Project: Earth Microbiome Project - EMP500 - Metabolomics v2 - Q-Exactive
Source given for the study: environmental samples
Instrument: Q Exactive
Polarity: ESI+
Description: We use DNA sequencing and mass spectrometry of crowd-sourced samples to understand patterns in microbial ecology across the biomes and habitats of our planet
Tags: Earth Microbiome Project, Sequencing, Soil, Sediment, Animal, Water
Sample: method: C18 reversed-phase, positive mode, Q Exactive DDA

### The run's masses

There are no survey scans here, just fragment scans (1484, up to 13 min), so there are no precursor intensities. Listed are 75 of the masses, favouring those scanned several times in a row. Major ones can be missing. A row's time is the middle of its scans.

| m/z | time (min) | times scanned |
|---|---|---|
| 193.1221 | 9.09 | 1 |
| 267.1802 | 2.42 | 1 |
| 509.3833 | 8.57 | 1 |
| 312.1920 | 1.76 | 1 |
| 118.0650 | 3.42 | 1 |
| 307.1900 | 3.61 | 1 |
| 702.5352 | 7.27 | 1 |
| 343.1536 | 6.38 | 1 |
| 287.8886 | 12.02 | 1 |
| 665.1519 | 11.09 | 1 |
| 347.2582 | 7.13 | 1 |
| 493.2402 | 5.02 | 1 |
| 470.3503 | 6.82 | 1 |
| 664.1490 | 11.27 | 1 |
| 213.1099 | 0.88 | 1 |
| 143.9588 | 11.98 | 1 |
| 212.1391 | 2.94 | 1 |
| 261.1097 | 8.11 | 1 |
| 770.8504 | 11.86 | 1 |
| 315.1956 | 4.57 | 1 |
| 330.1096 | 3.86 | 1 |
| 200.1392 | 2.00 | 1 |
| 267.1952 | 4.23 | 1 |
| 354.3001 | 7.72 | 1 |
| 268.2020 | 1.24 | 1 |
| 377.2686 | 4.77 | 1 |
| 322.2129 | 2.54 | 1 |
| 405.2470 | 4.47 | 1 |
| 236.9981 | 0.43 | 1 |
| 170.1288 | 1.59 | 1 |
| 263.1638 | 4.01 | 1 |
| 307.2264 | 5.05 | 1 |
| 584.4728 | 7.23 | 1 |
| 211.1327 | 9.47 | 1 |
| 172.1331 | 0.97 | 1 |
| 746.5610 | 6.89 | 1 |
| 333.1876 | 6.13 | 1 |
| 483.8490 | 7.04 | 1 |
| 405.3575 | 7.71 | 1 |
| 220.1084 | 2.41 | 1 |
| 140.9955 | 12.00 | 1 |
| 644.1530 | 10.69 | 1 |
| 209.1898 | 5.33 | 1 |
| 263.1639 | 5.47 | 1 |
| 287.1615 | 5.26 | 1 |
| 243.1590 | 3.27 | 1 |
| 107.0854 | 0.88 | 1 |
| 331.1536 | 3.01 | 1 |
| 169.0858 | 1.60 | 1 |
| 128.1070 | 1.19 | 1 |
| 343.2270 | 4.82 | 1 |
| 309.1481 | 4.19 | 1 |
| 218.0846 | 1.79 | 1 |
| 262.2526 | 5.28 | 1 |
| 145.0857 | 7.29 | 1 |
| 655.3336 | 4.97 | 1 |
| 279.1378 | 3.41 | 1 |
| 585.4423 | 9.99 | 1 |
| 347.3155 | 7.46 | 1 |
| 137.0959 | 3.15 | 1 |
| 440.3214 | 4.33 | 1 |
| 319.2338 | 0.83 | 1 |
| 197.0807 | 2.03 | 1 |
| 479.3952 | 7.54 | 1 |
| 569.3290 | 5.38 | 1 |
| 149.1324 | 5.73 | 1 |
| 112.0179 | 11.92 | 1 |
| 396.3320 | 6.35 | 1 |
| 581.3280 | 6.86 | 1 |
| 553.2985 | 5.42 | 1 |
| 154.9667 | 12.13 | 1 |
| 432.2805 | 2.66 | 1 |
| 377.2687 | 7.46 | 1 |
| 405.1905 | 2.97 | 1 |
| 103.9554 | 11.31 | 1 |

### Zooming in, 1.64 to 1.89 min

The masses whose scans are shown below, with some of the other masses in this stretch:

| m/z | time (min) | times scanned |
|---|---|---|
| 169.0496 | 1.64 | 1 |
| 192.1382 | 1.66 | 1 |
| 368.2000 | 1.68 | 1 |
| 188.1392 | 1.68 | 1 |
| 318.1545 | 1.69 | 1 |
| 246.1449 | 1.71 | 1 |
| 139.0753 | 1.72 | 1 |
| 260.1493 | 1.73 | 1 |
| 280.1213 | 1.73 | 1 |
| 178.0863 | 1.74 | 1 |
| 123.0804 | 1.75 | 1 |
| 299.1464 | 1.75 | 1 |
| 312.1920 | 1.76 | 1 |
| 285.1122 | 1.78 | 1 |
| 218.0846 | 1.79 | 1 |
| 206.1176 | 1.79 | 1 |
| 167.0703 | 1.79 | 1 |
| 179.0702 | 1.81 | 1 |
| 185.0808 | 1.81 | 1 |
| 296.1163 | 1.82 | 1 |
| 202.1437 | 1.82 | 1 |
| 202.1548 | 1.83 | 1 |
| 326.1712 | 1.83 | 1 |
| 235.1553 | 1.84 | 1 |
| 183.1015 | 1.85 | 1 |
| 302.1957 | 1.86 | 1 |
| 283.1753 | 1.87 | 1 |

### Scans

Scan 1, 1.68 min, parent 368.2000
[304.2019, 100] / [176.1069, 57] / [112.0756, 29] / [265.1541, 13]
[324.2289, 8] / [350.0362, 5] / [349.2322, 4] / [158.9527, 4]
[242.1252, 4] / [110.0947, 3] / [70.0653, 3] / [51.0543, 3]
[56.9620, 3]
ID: Formula candidates: C18H30N3O3S+, score 0.76. Top candidate: [M+H]+ of C18H29N3O3S. If C18H30N3O3S+: assigned product ions: 324.2289 C17H30N3O3+, 304.2019 C17H26N3O2+, 265.1541 C14H21N2O3+, 176.1069 C11H14NO+, 112.0756 C6H10NO+. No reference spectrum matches.

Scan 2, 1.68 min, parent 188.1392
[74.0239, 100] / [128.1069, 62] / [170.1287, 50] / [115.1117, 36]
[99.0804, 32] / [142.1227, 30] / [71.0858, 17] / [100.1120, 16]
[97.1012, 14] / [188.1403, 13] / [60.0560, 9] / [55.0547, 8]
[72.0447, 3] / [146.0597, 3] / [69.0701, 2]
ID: Ion formula C8H18N3O2+; adduct and structure open. Another ion of the same compound would help confirm this.
Annotated peaks:
m/z 55.0547 C4H7+
m/z 71.0858 C5H11+
m/z 74.0239 C2H4NO2+
m/z 97.1012 C7H13+ (loss of CH5N3O2)
m/z 99.0804 C6H11O+ (loss of C2H7N3O)
m/z 100.1120 C6H14N+ (loss of C2H4N2O2)
m/z 115.1117 C7H15O+ (loss of CH3N3O)
m/z 128.1069 C7H14NO+ (loss of CH4N2O)
m/z 170.1287 C8H16N3O+ (loss of H2O)
m/z 188.1403 C8H18N3O2+ precursor

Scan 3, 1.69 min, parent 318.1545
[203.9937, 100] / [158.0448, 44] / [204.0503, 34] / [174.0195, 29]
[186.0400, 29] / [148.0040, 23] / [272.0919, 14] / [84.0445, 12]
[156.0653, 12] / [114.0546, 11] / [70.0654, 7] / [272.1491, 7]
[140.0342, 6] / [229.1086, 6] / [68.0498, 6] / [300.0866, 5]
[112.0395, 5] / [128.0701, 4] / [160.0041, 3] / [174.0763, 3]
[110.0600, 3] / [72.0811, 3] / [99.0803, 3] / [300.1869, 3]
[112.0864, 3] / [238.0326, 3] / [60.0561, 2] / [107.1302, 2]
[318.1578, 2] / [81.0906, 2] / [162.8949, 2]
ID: Best ion formula, uncertain: C14H24NO7+.

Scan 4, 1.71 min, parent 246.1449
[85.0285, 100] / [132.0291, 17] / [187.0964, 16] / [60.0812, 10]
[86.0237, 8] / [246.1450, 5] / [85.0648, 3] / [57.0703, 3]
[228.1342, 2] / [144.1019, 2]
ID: Best ion formula, uncertain: C10H20N3O4+.
Annotated peaks:
m/z 60.0812 C3H10N+
m/z 85.0285 C4H5O2+
m/z 86.0237 C3H4NO2+
m/z 132.0291 C4H6NO4+
m/z 187.0964 C9H15O4+ (loss of CH5N3)
m/z 246.1450 C10H20N3O4+ precursor

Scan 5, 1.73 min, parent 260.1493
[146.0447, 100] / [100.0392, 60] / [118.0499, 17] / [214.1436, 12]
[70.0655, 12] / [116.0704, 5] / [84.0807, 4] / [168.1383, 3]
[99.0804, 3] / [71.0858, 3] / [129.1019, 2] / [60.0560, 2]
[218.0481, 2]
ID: Likely formula C12H21NO5 ([M+H]+, ion C12H22NO5+). Likely class: Carboxylic acids and derivatives.
Possible structures for C12H21NO5 [M+H]+ (probability):
CCCCCC(=O)CC(NC(C)C(=O)O)C(=O)O (in silico) 20%
something else 80%
Annotated peaks:
m/z 70.0655 C4H8N+
m/z 100.0392 C4H6NO2+
m/z 116.0704 C5H10NO2+
m/z 118.0499 C4H8NO3+
m/z 146.0447 C5H8NO4+
m/z 214.1436 C11H20NO3+ (loss of CH2O2)

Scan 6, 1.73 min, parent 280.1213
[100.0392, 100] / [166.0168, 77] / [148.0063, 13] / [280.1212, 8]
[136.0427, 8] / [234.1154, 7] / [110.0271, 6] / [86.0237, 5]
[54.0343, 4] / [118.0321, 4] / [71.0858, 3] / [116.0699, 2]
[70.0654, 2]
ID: Likely formula C11H21NO5S ([M+H]+, ion C11H22NO5S+). Likely class: Carboxylic acids and derivatives.
Annotated peaks:
m/z 54.0343 C3H4N+
m/z 86.0237 C3H4NO2+
m/z 100.0392 C4H6NO2+
m/z 110.0271 C2H8NO2S+
m/z 118.0321 C4H8NOS+
m/z 136.0427 C4H10NO2S+
m/z 148.0063 C4H6NO3S+
m/z 166.0168 C4H8NO4S+
m/z 234.1154 C10H20NO3S+ (loss of CH2O2)
m/z 280.1212 C11H22NO5S+ precursor

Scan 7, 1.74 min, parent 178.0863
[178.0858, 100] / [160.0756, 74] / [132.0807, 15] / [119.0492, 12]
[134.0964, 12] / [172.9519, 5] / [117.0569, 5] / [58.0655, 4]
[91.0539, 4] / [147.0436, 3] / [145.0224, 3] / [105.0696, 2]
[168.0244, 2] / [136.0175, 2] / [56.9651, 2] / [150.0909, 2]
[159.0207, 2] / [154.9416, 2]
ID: Ion formula C10H12NO2+; adduct and structure open.
Annotated peaks:
m/z 58.0655 C3H8N+
m/z 91.0539 C7H7+ (loss of C3H5NO2)
m/z 119.0492 C8H7O+ (loss of C2H5NO)
m/z 132.0807 C9H10N+ (loss of CH2O2)
m/z 134.0964 C9H12N+ (loss of CO2)
m/z 147.0436 C9H7O2+ (loss of CH5N)
m/z 160.0756 C10H10NO+ (loss of H2O)
m/z 178.0858 C10H12NO2+ precursor

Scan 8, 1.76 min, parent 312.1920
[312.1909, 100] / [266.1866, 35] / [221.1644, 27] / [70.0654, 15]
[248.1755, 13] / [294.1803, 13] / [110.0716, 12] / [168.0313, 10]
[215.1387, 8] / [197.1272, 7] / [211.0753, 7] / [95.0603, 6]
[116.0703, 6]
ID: Likely formula C15H25N3O4 ([M+H]+, ion C15H26N3O4+). Likely class: Carboxylic acids and derivatives.
Possible structures for C15H25N3O4 [M+H]+ (probability):
CCCCCC1OC(O)CC1n1cnc(CC(N)C(=O)O)c1 21%
3-hydroxynonanoyl histidine, CCCCCCC(O)CC(=O)NC(Cc1cnc[nH]1)C(=O)O (in silico) 4%
something else 75%
Annotated peaks:
m/z 70.0654 C4H8N+
m/z 95.0603 C5H7N2+
m/z 110.0716 C5H8N3+
m/z 116.0703 C5H10NO2+
m/z 215.1387 C10H19N2O3+ (loss of C5H7NO)
m/z 221.1644 C13H21N2O+ (loss of C2H5NO3)
m/z 248.1755 C14H22N3O+ (loss of CH2O2 + H2O)
m/z 266.1866 C14H24N3O2+ (loss of CH2O2)
m/z 294.1803 C15H24N3O3+ (loss of H2O)
m/z 312.1909 C15H26N3O4+ precursor

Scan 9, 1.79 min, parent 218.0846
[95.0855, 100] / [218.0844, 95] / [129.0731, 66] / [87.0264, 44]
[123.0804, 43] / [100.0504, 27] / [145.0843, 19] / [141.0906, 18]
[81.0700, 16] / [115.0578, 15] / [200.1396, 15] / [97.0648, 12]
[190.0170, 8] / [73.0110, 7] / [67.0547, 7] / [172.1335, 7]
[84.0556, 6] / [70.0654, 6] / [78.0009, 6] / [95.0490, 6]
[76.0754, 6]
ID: Ion formula C9H16NO3S+; adduct and structure open.
Annotated peaks:
m/z 67.0547 C5H7+
m/z 70.0654 C4H8N+
m/z 73.0110 C3H5S+
m/z 76.0754 C3H10NO+
m/z 78.0009 CH4NOS+
m/z 81.0700 C6H9+
m/z 87.0264 C4H7S+
m/z 95.0490 C6H7O+
m/z 95.0855 C7H11+
m/z 97.0648 C6H9O+
m/z 115.0578 C6H11S+
m/z 123.0804 C8H11O+ (loss of CH5NO2S)
m/z 129.0731 C7H13S+ (loss of C2H3NO3)
m/z 141.0906 C8H13O2+ (loss of CH3NOS)
m/z 218.0844 C9H16NO3S+ precursor

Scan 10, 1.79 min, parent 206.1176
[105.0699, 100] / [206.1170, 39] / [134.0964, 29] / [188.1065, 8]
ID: Ion formula C12H16NO2+; adduct and structure open. Likely class: Benzene and substituted derivatives.
Possible structures for C12H15NO2 [M+H]+ (probability):
3-hydroxy-1-(2-phenylethyl)pyrrolidin-2-one, O=C1C(O)CCN1CCc1ccccc1 26%
4-hydroxy-1-(2-phenylethyl)pyrrolidin-2-one, O=C1CC(O)CN1CCc1ccccc1 3%
something else 71%
Annotated peaks:
m/z 105.0699 C8H9+
m/z 134.0964 C9H12N+ (loss of C3H4O2)
m/z 188.1065 C12H14NO+ (loss of H2O)
m/z 206.1170 C12H16NO2+ precursor

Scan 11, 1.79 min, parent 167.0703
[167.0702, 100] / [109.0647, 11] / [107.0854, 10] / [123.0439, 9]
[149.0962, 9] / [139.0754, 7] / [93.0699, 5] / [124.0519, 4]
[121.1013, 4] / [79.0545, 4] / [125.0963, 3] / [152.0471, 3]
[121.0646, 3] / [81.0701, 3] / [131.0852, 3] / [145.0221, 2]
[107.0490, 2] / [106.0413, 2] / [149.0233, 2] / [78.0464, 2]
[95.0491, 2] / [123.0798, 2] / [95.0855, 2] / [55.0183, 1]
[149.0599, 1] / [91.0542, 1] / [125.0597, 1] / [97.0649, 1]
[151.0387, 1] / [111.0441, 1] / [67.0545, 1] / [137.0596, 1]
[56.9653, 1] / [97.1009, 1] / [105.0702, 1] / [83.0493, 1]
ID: Ion formula C9H11O3+; adduct and structure open.
Annotated peaks:
m/z 55.0183 C3H3O+
m/z 67.0545 C5H7+
m/z 78.0464 C6H6+•
m/z 79.0545 C6H7+ (loss of C3H4O3)
m/z 81.0701 C6H9+ (loss of C3H2O3)
m/z 83.0493 C5H7O+ (loss of C4H4O2)
m/z 91.0542 C7H7+ (loss of C2H4O3)
m/z 93.0699 C7H9+ (loss of C2H2O3)
m/z 95.0491 C6H7O+ (loss of C3H4O2)
m/z 95.0855 C7H11+ (loss of C2O3)
m/z 97.0649 C6H9O+ (loss of C3H2O2)
m/z 105.0702 C8H9+ (loss of CH2O3)
m/z 106.0413 C7H6O+•
m/z 107.0490 C7H7O+ (loss of C2H4O2)
m/z 109.0647 C7H9O+ (loss of C2H2O2)
m/z 111.0441 C6H7O2+ (loss of C3H4O)
m/z 121.0646 C8H9O+ (loss of CH2O2)
m/z 123.0439 C7H7O2+ (loss of C2H4O)
m/z 123.0798 C8H11O+ (loss of CO2)
m/z 124.0519 C7H8O2+•
m/z 125.0597 C7H9O2+ (loss of C2H2O)
m/z 137.0596 C8H9O2+ (loss of CH2O)
m/z 139.0754 C8H11O2+ (loss of CO)
m/z 149.0599 C9H9O2+ (loss of H2O)
m/z 151.0387 C8H7O3+ (loss of CH4)
m/z 152.0471 C8H8O3+•
m/z 167.0702 C9H11O3+ precursor

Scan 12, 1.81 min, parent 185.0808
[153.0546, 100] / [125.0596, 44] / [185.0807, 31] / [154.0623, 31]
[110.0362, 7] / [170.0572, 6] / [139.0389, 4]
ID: C9H12O4, seen as [M+H]+. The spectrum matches 3,4,5-Trimethoxyphenol, O(C)c1c(OC)cc(O)cc1OC (MSI level 2).
Annotated peaks:
m/z 125.0596 C7H9O2+ (loss of C2H4O2)
m/z 139.0389 C7H7O3+ (loss of C2H6O)
m/z 153.0546 C8H9O3+ (loss of CH4O)
m/z 154.0623 C8H10O3+•
m/z 185.0807 C9H13O4+ precursor

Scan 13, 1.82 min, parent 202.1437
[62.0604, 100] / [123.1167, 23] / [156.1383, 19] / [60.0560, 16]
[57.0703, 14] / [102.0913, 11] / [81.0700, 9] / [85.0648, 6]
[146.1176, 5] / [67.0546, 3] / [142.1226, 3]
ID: Likely formula C10H19NO3 ([M+H]+, ion C10H20NO3+).
Annotated peaks:
m/z 57.0703 C4H9+
m/z 62.0604 C2H8NO+
m/z 81.0700 C6H9+
m/z 85.0648 C5H9O+
m/z 102.0913 C5H12NO+
m/z 123.1167 C9H15+ (loss of CH5NO3)
m/z 146.1176 C7H16NO2+ (loss of C3H4O)
m/z 156.1383 C9H18NO+ (loss of CH2O2)

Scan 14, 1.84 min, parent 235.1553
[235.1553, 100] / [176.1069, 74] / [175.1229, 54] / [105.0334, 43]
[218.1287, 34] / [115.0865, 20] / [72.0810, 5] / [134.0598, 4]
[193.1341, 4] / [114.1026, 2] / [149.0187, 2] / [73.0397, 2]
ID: Ion formula C12H19N4O+; adduct and structure open. Likely class: Benzene and substituted derivatives.
Annotated peaks:
m/z 72.0810 C4H10N+
m/z 105.0334 C7H5O+
m/z 115.0865 C5H11N2O+
m/z 134.0598 C8H8NO+
m/z 175.1229 C11H15N2+ (loss of CH4N2O)
m/z 176.1069 C11H14NO+ (loss of CH5N3)
m/z 193.1341 C11H17N2O+ (loss of CH2N2)
m/z 218.1287 C12H16N3O+ (loss of NH3)
m/z 235.1553 C12H19N4O+ precursor

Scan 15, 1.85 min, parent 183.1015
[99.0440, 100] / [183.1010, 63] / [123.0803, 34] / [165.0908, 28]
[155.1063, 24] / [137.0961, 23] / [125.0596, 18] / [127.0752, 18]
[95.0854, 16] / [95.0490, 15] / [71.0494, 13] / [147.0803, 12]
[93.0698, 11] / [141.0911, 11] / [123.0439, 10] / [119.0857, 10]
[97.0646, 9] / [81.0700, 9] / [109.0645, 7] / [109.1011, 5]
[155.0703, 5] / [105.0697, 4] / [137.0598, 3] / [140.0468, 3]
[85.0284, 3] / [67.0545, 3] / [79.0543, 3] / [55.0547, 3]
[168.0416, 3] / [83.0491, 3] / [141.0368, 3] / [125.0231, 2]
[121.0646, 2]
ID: Ion formula C10H15O3+; adduct and structure open.
Annotated peaks:
m/z 71.0494 C4H7O+
m/z 81.0700 C6H9+
m/z 93.0698 C7H9+ (loss of C3H6O3)
m/z 95.0490 C6H7O+ (loss of C4H8O2)
m/z 95.0854 C7H11+ (loss of C3H4O3)
m/z 97.0646 C6H9O+ (loss of C4H6O2)
m/z 99.0440 C5H7O2+ (loss of C5H8O)
m/z 109.0645 C7H9O+ (loss of C3H6O2)
m/z 109.1011 C8H13+ (loss of C2H2O3)
m/z 119.0857 C9H11+ (loss of CH2O2 + H2O)
m/z 123.0439 C7H7O2+ (loss of C3H8O)
m/z 123.0803 C8H11O+ (loss of C2H4O2)
m/z 125.0596 C7H9O2+ (loss of C3H6O)
m/z 127.0752 C7H11O2+ (loss of C3H4O)
m/z 137.0961 C9H13O+ (loss of CH2O2)
m/z 141.0911 C8H13O2+ (loss of C2H2O)
m/z 147.0803 C10H11O+ (loss of 2 H2O)
m/z 155.0703 C8H11O3+ (loss of C2H4)
m/z 155.1063 C9H15O2+ (loss of CO)
m/z 165.0908 C10H13O2+ (loss of H2O)
m/z 183.1010 C10H15O3+ precursor

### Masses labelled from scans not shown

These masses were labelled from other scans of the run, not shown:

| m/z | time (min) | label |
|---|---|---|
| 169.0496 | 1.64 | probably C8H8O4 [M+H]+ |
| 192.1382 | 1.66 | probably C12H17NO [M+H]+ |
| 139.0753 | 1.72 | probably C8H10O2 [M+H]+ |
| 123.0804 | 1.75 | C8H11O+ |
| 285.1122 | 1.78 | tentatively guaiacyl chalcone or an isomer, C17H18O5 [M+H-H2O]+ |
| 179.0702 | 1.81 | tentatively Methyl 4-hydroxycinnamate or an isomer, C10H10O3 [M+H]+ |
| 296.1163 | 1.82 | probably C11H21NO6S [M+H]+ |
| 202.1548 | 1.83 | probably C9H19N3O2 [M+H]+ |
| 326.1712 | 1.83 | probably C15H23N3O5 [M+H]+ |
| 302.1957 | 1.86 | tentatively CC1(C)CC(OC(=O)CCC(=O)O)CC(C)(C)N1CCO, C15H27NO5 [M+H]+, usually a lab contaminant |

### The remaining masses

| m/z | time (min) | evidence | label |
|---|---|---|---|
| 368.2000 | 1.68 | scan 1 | unassigned |
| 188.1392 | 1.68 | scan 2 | probably C8H18N3O2+ |
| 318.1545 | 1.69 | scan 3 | tentatively C14H24NO7+ |
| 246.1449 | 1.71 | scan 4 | tentatively C10H20N3O4+ |
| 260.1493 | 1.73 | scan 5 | probably C12H21NO5 [M+H]+ |
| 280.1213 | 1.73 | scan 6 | probably C11H21NO5S [M+H]+ |
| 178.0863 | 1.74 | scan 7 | C10H12NO2+ |
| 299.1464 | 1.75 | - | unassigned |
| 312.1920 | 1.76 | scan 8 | probably C15H25N3O4 [M+H]+ |
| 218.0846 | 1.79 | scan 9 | C9H16NO3S+ |
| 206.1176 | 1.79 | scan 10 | C12H16NO2+ |
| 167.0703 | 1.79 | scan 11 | C9H11O3+ |
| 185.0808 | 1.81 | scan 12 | putatively 3,4,5-Trimethoxyphenol, C9H12O4 [M+H]+ |
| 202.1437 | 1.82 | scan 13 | probably C10H19NO3 [M+H]+ |
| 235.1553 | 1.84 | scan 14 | C12H19N4O+ |
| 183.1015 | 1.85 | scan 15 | C10H15O3+ |
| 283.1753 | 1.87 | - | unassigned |